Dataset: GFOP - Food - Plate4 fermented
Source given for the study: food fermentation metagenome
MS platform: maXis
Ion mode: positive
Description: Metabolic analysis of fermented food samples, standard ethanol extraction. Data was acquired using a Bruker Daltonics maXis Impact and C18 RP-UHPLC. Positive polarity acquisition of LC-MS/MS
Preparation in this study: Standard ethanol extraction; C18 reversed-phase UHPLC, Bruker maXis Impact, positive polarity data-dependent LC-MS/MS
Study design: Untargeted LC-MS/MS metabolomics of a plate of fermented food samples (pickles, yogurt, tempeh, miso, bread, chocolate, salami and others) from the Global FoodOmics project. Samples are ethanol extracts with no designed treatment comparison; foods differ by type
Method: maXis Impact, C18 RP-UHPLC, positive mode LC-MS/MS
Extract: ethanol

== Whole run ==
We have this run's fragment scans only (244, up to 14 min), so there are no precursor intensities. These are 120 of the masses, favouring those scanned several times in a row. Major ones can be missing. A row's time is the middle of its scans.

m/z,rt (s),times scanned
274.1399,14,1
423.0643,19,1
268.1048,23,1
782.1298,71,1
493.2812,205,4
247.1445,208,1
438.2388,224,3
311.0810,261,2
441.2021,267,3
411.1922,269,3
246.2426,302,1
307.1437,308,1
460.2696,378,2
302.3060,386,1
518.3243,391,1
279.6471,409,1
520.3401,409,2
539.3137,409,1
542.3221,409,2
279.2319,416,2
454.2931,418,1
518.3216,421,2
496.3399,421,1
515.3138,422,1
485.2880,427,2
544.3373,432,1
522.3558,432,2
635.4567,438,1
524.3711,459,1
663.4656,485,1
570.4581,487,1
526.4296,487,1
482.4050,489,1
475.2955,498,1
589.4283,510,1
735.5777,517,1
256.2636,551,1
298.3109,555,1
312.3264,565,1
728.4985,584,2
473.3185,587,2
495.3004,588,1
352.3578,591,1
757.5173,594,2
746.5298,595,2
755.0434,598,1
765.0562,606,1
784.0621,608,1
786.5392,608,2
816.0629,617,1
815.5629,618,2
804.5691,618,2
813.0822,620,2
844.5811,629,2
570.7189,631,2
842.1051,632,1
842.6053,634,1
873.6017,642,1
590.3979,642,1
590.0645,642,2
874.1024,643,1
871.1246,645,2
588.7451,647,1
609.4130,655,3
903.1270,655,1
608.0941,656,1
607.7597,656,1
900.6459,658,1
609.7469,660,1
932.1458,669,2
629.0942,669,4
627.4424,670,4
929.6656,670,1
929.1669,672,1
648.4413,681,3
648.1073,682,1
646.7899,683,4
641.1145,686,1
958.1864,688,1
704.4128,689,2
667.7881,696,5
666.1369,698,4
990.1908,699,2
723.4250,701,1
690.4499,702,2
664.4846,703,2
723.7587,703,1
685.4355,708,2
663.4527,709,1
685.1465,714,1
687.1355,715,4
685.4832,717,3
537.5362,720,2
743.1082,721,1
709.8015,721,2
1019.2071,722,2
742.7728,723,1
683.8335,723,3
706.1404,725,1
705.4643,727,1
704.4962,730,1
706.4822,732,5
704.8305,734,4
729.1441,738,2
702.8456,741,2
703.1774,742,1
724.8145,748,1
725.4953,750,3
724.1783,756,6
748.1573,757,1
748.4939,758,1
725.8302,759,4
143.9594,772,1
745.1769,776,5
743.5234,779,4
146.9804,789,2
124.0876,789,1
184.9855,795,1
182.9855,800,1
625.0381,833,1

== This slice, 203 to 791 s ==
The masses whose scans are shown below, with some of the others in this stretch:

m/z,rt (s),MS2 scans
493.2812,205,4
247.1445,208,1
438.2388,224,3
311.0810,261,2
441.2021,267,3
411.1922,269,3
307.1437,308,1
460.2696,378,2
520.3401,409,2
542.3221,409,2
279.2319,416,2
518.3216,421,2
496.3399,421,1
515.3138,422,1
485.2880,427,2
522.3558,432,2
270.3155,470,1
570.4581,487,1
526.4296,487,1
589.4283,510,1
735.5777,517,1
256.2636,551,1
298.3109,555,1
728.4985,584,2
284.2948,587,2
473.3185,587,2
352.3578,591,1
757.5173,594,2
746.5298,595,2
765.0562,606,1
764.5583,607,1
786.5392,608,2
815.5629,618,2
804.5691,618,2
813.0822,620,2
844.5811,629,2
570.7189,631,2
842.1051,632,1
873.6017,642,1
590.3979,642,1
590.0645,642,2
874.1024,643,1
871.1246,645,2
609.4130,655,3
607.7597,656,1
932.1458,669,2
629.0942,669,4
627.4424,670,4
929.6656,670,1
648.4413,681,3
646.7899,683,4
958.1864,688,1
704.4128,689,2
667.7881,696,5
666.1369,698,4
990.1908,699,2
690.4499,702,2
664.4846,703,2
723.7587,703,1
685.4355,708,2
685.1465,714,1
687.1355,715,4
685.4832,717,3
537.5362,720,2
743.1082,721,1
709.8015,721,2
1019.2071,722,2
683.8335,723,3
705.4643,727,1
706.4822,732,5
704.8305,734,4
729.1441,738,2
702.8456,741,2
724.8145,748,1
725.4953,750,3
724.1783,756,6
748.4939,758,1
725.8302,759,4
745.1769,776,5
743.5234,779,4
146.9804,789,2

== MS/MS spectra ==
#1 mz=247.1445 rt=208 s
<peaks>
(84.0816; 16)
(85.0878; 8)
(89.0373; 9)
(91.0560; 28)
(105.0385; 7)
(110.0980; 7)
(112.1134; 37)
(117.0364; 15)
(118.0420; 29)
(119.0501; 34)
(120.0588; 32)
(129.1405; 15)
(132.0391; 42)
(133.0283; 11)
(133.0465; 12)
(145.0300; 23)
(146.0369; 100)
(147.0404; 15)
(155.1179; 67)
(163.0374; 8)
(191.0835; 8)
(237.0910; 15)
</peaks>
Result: Low-mass fragments fit 84.0816 C5H10N+. Commonly read as 84.0816 (lysine or pipecolate immonium), though other structures fit. No confident formula. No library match.

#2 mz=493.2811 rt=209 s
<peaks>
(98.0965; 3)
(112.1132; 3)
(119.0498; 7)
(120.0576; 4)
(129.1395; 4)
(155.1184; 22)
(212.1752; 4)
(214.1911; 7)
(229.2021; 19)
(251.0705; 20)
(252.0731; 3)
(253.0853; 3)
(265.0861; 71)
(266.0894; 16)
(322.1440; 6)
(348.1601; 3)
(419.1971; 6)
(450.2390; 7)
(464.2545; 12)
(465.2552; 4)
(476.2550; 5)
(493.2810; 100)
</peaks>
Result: [M+H]+ of C28H36N4O4; a weak lead is O=C1C2c3cc(ccc3OC2c2ccc(O)cc2)C2CC(O)=NCCCN1CCCCNCCCN2 or something close to it.
Candidates for C28H36N4O4 [M+H]+, with the chance of each: 0.35 O=C1C2c3cc(ccc3OC2c2ccc(O)cc2)C2CC(O)=NCCCN1CCCCNCCCN2; 0.12 O=C1CC2NCCCNCCCCN(CCCN1)C(=O)C=Cc1ccc(O)c(c1)Oc1ccc2cc1; 0.11 O=C1CC2NCCCNCCCCN(CCCN1)C(=O)C1c3c(cccc32)OC1c1ccc(O)cc1; 0.06 O=C1CC2NCCCCNCCCN(CCCN1)C(=O)C1c3cc2ccc3OC1c1ccc(O)cc1; 0.36 something else
Fragment ions: 112.1132 = C7H14N+; 119.0498 = C8H7O+; 129.1395 = C7H17N2+; 155.1184 = C8H15N2O+; 251.0705 = C16H11O3+; 265.0861 = C15H11N3O2+•; 493.2810 = C28H37N4O4+ precursor

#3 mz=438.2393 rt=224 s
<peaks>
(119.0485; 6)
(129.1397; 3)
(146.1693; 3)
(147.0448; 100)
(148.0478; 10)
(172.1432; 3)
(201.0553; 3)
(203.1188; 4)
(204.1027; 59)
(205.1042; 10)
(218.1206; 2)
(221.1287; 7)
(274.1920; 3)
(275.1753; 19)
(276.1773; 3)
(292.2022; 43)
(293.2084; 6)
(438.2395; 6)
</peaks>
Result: Neutral formula C25H31N3O4 ([M+H]+); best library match Dicoumaroyl Spermidine, SMILES O=C(C=Cc1ccc(O)cc1)NCCCCNCCCNC(=O)C=Cc1ccc(O)cc1. Regioisomers cannot be ruled out by MS2.
Fragment ions: 129.1397 = C7H17N2+; 147.0448 = C9H7O2+ coumaroyl acylium; 203.1188 = C12H15N2O+; 204.1027 = C12H14NO2+ (*CCCNC(=O)C=Cc1ccc(O)cc1); 221.1287 = C12H17N2O2+ (*NCCCNC(=O)C=Cc1ccc(O)cc1); 274.1920 = C16H24N3O+; 438.2395 = C25H32N3O4+ precursor

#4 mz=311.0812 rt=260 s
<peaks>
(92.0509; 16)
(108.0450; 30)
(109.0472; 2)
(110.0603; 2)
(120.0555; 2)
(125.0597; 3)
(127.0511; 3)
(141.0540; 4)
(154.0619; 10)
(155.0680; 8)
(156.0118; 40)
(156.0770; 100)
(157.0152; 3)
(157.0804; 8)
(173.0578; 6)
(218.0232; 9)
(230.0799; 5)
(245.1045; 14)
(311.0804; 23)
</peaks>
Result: [M+H]+ of C12H14N4O4S, probably Sulfadimethoxine, COc1cc(NS(=O)(=O)c2ccc(N)cc2)nc(OC)n1.
Candidates for C12H14N4O4S [M+H]+, with the chance of each: 0.79 Sulfadimethoxine, COc1cc(NS(=O)(=O)c2ccc(N)cc2)nc(OC)n1; 0.09 sulphamoprine, COc1cc(OC)nc(NS(=O)(=O)c2ccc(N)cc2)n1; 0.05 Sulfadoxine, COc1ncnc(NS(=O)(=O)c2ccc(N)cc2)c1OC; 0.07 something else
Fragment ions: 108.0450 = C6H6NO+; 154.0619 = C6H8N3O2+ (*Nc1cc(OC)nc(OC)n1); 156.0118 = C6H6NO2S+ (*S(=O)(=O)c1ccc(N)cc1); 156.0770 = C6H10N3O2+ (*Nc1cc(OC)nc(OC)n1); 218.0232 = C6H8N3O4S+ (*S(=O)(=O)Nc1cc(OC)nc(OC)n1); 245.1045 = C12H13N4O2+ loss of H2O2S; 311.0804 = C12H15N4O4S+ precursor

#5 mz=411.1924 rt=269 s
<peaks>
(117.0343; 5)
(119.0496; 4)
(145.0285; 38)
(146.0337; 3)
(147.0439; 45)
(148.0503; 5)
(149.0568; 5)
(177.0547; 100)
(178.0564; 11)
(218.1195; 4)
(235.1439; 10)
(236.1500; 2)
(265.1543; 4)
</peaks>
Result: [M+H]+ of C23H26N2O5, probably COc1cc(C=CC(=O)NCCCCNC(=O)C=Cc2ccc(O)cc2)ccc1O.
Candidates for C23H26N2O5 [M+H]+, with the chance of each: 0.72 COc1cc(C=CC(=O)NCCCCNC(=O)C=Cc2ccc(O)cc2)ccc1O; 0.04 Coumaroyl feruloylputrescine, COc1cc(C=CC(=O)N(CCCCN)C(=O)C=Cc2ccc(O)cc2)ccc1O; 0.24 something else
Fragment ions: 117.0343 = C8H5O+; 119.0496 = C8H7O+ (*C=Cc1ccc(O)cc1); 145.0285 = C9H5O2+; 147.0439 = C9H7O2+ coumaroyl acylium; 149.0568 = C4H9N2O4+; 177.0547 = C10H9O3+ feruloyl acylium; 218.1195 = C13H16NO2+ (*CCCCNC(=O)C=Cc1ccc(O)cc1)

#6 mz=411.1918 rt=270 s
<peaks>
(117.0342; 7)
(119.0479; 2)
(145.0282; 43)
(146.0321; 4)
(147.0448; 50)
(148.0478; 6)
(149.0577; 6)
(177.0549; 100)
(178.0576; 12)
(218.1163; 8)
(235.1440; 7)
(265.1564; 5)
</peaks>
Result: [M+H]+ of C23H26N2O5, probably COc1cc(C=CC(=O)NCCCCNC(=O)C=Cc2ccc(O)cc2)ccc1O.
Candidates for C23H26N2O5 [M+H]+, with the chance of each: 0.72 COc1cc(C=CC(=O)NCCCCNC(=O)C=Cc2ccc(O)cc2)ccc1O; 0.04 Coumaroyl feruloylputrescine, COc1cc(C=CC(=O)N(CCCCN)C(=O)C=Cc2ccc(O)cc2)ccc1O; 0.24 something else
Fragment ions: 117.0342 = C8H5O+; 145.0282 = C9H5O2+; 147.0448 = C9H7O2+ coumaroyl acylium; 177.0549 = C10H9O3+ feruloyl acylium; 265.1564 = C14H21N2O3+

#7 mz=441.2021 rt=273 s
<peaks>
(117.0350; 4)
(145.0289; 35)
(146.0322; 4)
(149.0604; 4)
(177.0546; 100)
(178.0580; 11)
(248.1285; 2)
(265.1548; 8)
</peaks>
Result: [M+H]+ of Diferuloyl putrescine (C24H28N2O6); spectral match. COc1cc(C=CC(=O)NCCCCNC(=O)C=Cc2ccc(O)c(OC)c2)ccc1O.
Fragment ions: 117.0350 = C8H5O+; 145.0289 = C9H5O2+; 149.0604 = C9H9O2+ (*C=Cc1ccc(O)c(OC)c1); 177.0546 = C10H9O3+ feruloyl acylium; 248.1285 = C14H18NO3+ (*CCCCNC(=O)C=Cc1ccc(O)c(OC)c1)

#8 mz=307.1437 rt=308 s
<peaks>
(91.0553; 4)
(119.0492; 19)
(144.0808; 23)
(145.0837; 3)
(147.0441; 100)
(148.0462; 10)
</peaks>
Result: [M+H]+ of C19H18N2O2; best candidate, uncertain: O=C(C=Cc1ccc(O)cc1)NCCc1c[nH]c2ccccc12. Likely class: Indoles and derivatives.
Candidates for C19H18N2O2 [M+H]+, with the chance of each: 0.57 O=C(C=Cc1ccc(O)cc1)NCCc1c[nH]c2ccccc12; 0.03 O=C(C=Cc1ccc(O)cc1)NCCc1cc2ccccc2[nH]1; 0.40 something else
Fragment ions: 119.0492 = C8H7O+; 144.0808 = C10H10N+; 147.0441 = C9H7O2+

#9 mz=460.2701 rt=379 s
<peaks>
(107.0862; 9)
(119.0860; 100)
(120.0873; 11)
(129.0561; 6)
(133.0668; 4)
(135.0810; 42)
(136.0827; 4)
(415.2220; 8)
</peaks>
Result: Low-mass fragments fit 135.0810 C9H11O+, 119.0860 C9H11+, 107.0862 C8H11+. Ranked ion formulas (unconfirmed): C26H38NO6+ 0.32. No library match.

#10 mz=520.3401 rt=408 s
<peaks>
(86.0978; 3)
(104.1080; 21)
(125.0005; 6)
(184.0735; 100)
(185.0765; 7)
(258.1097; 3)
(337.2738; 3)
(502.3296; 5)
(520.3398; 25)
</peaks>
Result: [M+H]+ of LPC 18:2, C26H50NO7P (rule-based lipid annotation).
Fragment ions: 104.1080 = C5H14NO+; 125.0005 = C2H6O4P+; 184.0735 = C5H15NO4P+; 520.3398 = C26H51NO7P+ precursor

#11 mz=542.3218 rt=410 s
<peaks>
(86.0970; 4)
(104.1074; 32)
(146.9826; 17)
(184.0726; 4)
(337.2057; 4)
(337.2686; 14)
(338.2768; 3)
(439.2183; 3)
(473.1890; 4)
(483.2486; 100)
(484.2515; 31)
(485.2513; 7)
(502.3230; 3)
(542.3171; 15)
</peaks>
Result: Comes out with scan 10, and the two masses fit one molecule, C26H50NO7P, as [M+H]+ there and [M+Na]+ here. So this ion is probably C26H50NNaO7P+.

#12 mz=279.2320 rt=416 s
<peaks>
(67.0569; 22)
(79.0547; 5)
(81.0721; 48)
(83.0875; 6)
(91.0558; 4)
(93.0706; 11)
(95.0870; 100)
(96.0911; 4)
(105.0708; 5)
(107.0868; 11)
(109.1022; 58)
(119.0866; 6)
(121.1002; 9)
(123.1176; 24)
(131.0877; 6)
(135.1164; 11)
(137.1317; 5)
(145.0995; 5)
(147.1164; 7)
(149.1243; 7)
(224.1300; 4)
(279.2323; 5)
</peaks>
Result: Ion formula probably C18H31O2+. The call may need more than this one scan.

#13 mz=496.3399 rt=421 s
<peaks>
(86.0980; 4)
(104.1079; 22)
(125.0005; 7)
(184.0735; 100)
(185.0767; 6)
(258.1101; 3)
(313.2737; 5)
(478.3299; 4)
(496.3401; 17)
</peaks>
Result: [M+H]+ of LPC 16:0, C24H50NO7P (rule-based lipid annotation).
Fragment ions: 104.1079 = C5H14NO+; 125.0005 = C2H6O4P+; 184.0735 = C5H15NO4P+; 496.3401 = C24H51NO7P+ precursor

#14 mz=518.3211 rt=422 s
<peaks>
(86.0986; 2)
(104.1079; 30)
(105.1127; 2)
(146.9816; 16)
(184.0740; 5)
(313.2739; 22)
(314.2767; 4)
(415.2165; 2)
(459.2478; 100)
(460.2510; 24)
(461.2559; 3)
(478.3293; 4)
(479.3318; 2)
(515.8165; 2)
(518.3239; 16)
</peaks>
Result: Appears at about the same time as scan 13, and together they fit one molecule, C24H50NO7P, as [M+H]+ there and [M+Na]+ here. The ion is then C24H50NNaO7P+.

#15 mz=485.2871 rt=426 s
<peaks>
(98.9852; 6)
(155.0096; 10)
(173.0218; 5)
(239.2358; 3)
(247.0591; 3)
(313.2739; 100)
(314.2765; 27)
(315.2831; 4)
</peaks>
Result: Probably LPG 16:0, C22H45O9P, as [M+H]+.

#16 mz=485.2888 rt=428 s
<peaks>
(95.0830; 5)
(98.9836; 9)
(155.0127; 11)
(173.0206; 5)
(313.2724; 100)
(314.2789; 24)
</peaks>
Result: Ion formula C22H46O9P+; adduct and structure open. A better scan would help confirm this.

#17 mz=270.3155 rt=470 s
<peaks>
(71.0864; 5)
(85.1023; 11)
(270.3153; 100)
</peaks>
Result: Ion formula C18H40N+; adduct and structure open.
Fragment ions: 71.0864 = C5H11+; 85.1023 = C6H13+; 270.3153 = C18H40N+ precursor

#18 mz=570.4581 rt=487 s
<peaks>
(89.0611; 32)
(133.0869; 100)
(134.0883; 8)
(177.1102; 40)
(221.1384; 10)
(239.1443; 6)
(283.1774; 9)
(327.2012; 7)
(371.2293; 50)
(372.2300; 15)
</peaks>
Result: Ion C29H64NO9+, likely [M+NH4]+ of C29H60O9; structure open.
Candidates for C29H60O9 [M+NH4]+, with the chance of each: 0.26 CCCCCCCCCCCC(C)OCCOCCOCCOCCOCCOCCOCCOCCO; 0.14 CCCCCCCCCCCCCOCCOCCOCCOCCOCCOCCOCCOCCO; 0.04 CCCCCCCCCCC(CC)OCCOCCOCCOCCOCCOCCOCCOCCO (in silico); 0.03 CCCCCCC(CCCCCC)OCCOCCOCCOCCOCCOCCOCCOCCO (in silico); 0.53 something else
Fragment ions: 89.0611 = C4H9O2+; 133.0869 = C6H13O3+; 221.1384 = C10H21O5+; 239.1443 = C17H19O+; 283.1774 = C12H27O7+; 371.2293 = C16H35O9+

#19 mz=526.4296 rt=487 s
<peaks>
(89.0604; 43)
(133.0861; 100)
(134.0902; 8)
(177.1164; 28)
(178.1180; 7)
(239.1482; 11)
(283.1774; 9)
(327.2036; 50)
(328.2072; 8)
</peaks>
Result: Ion formula C27H60NO8+; adduct and structure open.
Fragment ions: 177.1164 = C11H15NO+•; 283.1774 = C12H27O7+; 327.2036 = C14H31O8+

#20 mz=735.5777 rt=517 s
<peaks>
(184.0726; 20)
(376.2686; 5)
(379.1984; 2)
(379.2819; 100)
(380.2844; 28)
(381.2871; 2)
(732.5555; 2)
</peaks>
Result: Ion formula C42H80NaO8+; adduct and structure open.

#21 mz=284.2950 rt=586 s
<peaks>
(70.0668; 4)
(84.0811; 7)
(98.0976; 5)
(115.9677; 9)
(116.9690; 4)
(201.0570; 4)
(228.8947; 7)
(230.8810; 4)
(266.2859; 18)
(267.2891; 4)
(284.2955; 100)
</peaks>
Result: Ion C18H38NO+, likely [M+H]+ of C18H37NO; structure open.

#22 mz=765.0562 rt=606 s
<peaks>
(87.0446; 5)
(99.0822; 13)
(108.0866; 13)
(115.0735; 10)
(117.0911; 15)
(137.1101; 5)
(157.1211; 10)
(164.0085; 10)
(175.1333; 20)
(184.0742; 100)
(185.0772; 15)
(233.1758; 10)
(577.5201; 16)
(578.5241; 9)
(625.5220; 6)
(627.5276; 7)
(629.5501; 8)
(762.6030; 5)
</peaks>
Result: Low-mass fragments fit 117.0911 C6H13O2+, 87.0446 C4H7O2+. No confident formula. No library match.

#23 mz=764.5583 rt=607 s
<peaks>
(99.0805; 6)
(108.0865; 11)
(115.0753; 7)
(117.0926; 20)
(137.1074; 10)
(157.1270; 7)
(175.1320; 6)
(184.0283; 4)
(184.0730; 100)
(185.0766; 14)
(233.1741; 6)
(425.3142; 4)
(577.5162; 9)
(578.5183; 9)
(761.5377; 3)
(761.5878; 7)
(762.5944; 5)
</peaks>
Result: Level 3: PC O-36:6 | C44H78NO7P | [M+H]+.
Fragment ions: 99.0805 = C6H11O+; 115.0753 = C6H11O2+; 578.5183 = C36H68NO4+

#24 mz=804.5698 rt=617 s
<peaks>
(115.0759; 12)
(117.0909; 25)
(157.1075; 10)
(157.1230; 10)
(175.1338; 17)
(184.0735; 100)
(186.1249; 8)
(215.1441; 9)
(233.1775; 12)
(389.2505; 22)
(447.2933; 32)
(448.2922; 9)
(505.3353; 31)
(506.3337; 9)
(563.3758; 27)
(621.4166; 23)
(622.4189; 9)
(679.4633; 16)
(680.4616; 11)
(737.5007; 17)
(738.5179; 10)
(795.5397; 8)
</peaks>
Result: Low-mass fragments fit 157.1230 C9H17O2+, 115.0759 C6H11O2+. No confident formula. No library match.

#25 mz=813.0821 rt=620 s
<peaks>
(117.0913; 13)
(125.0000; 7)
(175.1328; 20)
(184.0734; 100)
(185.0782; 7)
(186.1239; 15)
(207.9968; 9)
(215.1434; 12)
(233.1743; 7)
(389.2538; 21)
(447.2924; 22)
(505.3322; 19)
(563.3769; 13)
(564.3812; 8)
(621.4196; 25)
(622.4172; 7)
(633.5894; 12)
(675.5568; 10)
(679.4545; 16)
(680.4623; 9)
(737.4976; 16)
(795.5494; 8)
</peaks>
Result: Low-mass fragments fit 117.0913 C6H13O2+. No confident formula. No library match.

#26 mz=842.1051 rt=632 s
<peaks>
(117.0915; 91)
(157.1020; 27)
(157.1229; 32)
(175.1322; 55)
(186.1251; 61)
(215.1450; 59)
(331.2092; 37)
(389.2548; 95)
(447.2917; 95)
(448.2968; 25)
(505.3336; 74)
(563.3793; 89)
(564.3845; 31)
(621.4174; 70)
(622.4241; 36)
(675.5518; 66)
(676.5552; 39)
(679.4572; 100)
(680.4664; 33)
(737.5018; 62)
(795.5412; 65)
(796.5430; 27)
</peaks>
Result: Low-mass fragments fit 157.1229 C9H17O2+, 157.1020 C12H13+, 117.0915 C6H13O2+. No confident formula. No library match.

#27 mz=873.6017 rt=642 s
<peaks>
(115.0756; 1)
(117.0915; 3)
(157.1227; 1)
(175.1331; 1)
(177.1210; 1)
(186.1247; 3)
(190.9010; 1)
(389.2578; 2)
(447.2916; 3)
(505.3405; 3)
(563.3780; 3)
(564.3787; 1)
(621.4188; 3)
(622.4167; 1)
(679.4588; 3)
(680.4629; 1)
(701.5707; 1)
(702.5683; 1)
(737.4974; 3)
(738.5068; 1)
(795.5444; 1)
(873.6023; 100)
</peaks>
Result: Low-mass fragments fit 157.1227 C9H17O2+, 117.0915 C6H13O2+, 115.0756 C6H11O2+. No confident formula. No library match.

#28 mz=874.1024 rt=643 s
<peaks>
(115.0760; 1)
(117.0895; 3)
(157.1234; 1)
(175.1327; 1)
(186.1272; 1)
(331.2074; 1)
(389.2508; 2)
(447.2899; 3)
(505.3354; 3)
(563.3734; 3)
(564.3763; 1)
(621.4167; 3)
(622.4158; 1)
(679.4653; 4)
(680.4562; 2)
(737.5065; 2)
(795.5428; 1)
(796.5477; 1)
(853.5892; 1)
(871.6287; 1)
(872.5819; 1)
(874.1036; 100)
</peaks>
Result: Low-mass fragments fit 157.1234 C9H17O2+, 115.0760 C6H11O2+. No confident formula. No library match.

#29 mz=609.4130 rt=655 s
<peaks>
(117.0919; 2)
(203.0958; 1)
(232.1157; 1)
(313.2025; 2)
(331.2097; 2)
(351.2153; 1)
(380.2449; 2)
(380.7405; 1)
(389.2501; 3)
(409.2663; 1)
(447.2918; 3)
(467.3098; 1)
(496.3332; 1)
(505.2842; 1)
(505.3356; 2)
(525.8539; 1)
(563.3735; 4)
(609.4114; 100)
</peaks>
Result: Mass differences fit C2H6O to 563.3735. Low-mass fragments fit 117.0919 C6H13O2+. No confident formula. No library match.

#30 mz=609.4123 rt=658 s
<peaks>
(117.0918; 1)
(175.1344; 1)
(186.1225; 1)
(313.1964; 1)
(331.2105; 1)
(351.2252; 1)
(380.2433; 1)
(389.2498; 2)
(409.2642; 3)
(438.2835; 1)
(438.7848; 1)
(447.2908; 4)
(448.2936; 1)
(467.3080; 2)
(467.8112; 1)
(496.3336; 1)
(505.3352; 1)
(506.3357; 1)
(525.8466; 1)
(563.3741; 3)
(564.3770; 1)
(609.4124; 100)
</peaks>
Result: Mass differences fit C2H6O to 563.3741. Low-mass fragments fit 117.0918 C6H13O2+. No confident formula. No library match.

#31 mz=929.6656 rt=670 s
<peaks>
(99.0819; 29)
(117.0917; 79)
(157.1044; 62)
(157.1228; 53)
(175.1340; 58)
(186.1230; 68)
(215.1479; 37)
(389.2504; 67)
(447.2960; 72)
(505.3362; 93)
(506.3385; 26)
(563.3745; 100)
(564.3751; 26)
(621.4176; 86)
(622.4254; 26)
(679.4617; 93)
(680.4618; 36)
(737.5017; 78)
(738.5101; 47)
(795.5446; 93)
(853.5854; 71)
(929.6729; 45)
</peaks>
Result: Low-mass fragments fit 157.1228 C9H17O2+, 117.0917 C6H13O2+. No confident formula. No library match.

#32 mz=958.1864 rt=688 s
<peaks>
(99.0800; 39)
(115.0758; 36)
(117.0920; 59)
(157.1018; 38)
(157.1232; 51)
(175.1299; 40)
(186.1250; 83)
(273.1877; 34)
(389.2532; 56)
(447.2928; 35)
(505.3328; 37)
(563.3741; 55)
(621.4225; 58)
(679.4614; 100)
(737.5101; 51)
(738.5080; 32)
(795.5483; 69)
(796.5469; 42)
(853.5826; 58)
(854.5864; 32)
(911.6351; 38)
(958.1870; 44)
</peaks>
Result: Low-mass fragments fit 157.1232 C9H17O2+, 157.1018 C12H13+, 117.0920 C6H13O2+, 115.0758 C6H11O2+. No confident formula. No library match.

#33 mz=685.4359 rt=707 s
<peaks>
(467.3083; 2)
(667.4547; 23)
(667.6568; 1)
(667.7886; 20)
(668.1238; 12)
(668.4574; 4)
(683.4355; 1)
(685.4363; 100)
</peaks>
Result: Ion formula C42H63NaO4P+; adduct and structure open. This ion alone may not settle the call.

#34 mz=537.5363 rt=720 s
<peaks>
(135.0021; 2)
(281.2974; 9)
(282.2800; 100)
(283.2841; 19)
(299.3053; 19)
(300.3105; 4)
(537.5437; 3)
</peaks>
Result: Ranked ion formulas (unconfirmed): C34H69N2O2+ 0.20. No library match.

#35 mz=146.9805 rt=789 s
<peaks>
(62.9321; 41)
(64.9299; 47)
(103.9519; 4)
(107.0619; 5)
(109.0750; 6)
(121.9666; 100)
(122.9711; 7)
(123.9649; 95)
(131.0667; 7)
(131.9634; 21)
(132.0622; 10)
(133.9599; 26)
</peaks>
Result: Reads as inorganic or metal-containing ion.

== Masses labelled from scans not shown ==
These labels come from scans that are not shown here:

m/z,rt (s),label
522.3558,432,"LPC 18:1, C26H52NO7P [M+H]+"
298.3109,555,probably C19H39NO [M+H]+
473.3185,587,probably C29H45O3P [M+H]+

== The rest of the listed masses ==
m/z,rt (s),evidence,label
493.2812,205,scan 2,"tentatively O=C1C2c3cc(ccc3OC2c2ccc(O)cc2)C2CC(O)=NCCCN1CCCCNCCCN2 or an isomer, C28H36N4O4 [M+H]+"
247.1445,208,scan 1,unknown
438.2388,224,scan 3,"putatively Dicoumaroyl Spermidine, C25H31N3O4 [M+H]+"
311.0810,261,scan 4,"likely Sulfadimethoxine, C12H14N4O4S [M+H]+, often an added standard"
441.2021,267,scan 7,"putatively Diferuloyl putrescine, C24H28N2O6 [M+H]+"
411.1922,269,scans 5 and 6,"likely COc1cc(C=CC(=O)NCCCCNC(=O)C=Cc2ccc(O)cc2)ccc1O, C23H26N2O5 [M+H]+"
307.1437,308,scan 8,"tentatively O=C(C=Cc1ccc(O)cc1)NCCc1c[nH]c2ccccc12, C19H18N2O2 [M+H]+"
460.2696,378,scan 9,unknown
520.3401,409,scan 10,"LPC 18:2, C26H50NO7P [M+H]+"
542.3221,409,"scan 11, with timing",probably [M+Na]+ of the molecule that gives 520.3401 (LPC 18:2)
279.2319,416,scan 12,tentatively C18H31O2+
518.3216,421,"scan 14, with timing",probably [M+Na]+ of the molecule that gives 496.3399 (LPC 16:0)
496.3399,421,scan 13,"LPC 16:0, C24H50NO7P [M+H]+"
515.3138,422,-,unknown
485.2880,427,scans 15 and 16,"likely LPG 16:0, C22H45O9P [M+H]+"
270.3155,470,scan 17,C18H40N+
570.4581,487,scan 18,probably C29H60O9 [M+NH4]+
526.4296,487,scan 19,C27H60NO8+
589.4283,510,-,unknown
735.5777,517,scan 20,probably C42H80NaO8+
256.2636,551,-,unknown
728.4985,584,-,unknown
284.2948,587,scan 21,probably C18H37NO [M+H]+
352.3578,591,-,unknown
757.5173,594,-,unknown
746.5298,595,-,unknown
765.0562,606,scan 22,unknown
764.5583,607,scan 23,"PC O-36:6, C44H78NO7P [M+H]+"
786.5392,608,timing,probably [M+Na]+ of the molecule that gives 764.5583 (PC O-36:6)
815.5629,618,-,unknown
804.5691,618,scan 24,unknown
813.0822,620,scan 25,unknown
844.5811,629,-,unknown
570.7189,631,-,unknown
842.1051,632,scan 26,unknown
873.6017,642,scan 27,unknown
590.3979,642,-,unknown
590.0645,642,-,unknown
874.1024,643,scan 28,unknown
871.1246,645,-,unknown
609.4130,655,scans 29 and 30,unknown
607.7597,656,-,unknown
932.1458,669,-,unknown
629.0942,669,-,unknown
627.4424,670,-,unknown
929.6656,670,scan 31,unknown
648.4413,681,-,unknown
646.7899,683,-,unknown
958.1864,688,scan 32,unknown
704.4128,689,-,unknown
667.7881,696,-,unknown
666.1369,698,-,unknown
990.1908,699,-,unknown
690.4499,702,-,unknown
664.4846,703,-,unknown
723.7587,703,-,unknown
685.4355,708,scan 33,probably C42H63NaO4P+
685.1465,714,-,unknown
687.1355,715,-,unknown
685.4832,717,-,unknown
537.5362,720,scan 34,unknown
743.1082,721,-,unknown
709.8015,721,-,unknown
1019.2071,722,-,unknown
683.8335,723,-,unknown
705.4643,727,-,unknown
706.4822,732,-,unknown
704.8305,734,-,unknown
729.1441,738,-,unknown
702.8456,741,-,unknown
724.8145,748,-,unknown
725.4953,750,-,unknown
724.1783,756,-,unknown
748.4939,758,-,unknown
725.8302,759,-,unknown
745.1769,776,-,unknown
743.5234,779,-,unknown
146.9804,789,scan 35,probably an inorganic or metal-containing ion

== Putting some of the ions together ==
- At 409 s, 2 masses probably come from one molecule, LPC 18:2 (C26H50NO7P): 520.3401 [M+H]+ and 542.3221 [M+Na]+.
- At 421 s, 2 masses probably come from one molecule, LPC 16:0 (C24H50NO7P): 496.3399 [M+H]+ and 518.3216 [M+Na]+.
- At 607 s, 2 masses probably come from one molecule, PC O-36:6 (C44H78NO7P): 764.5583 [M+H]+ and 786.5392 [M+Na]+.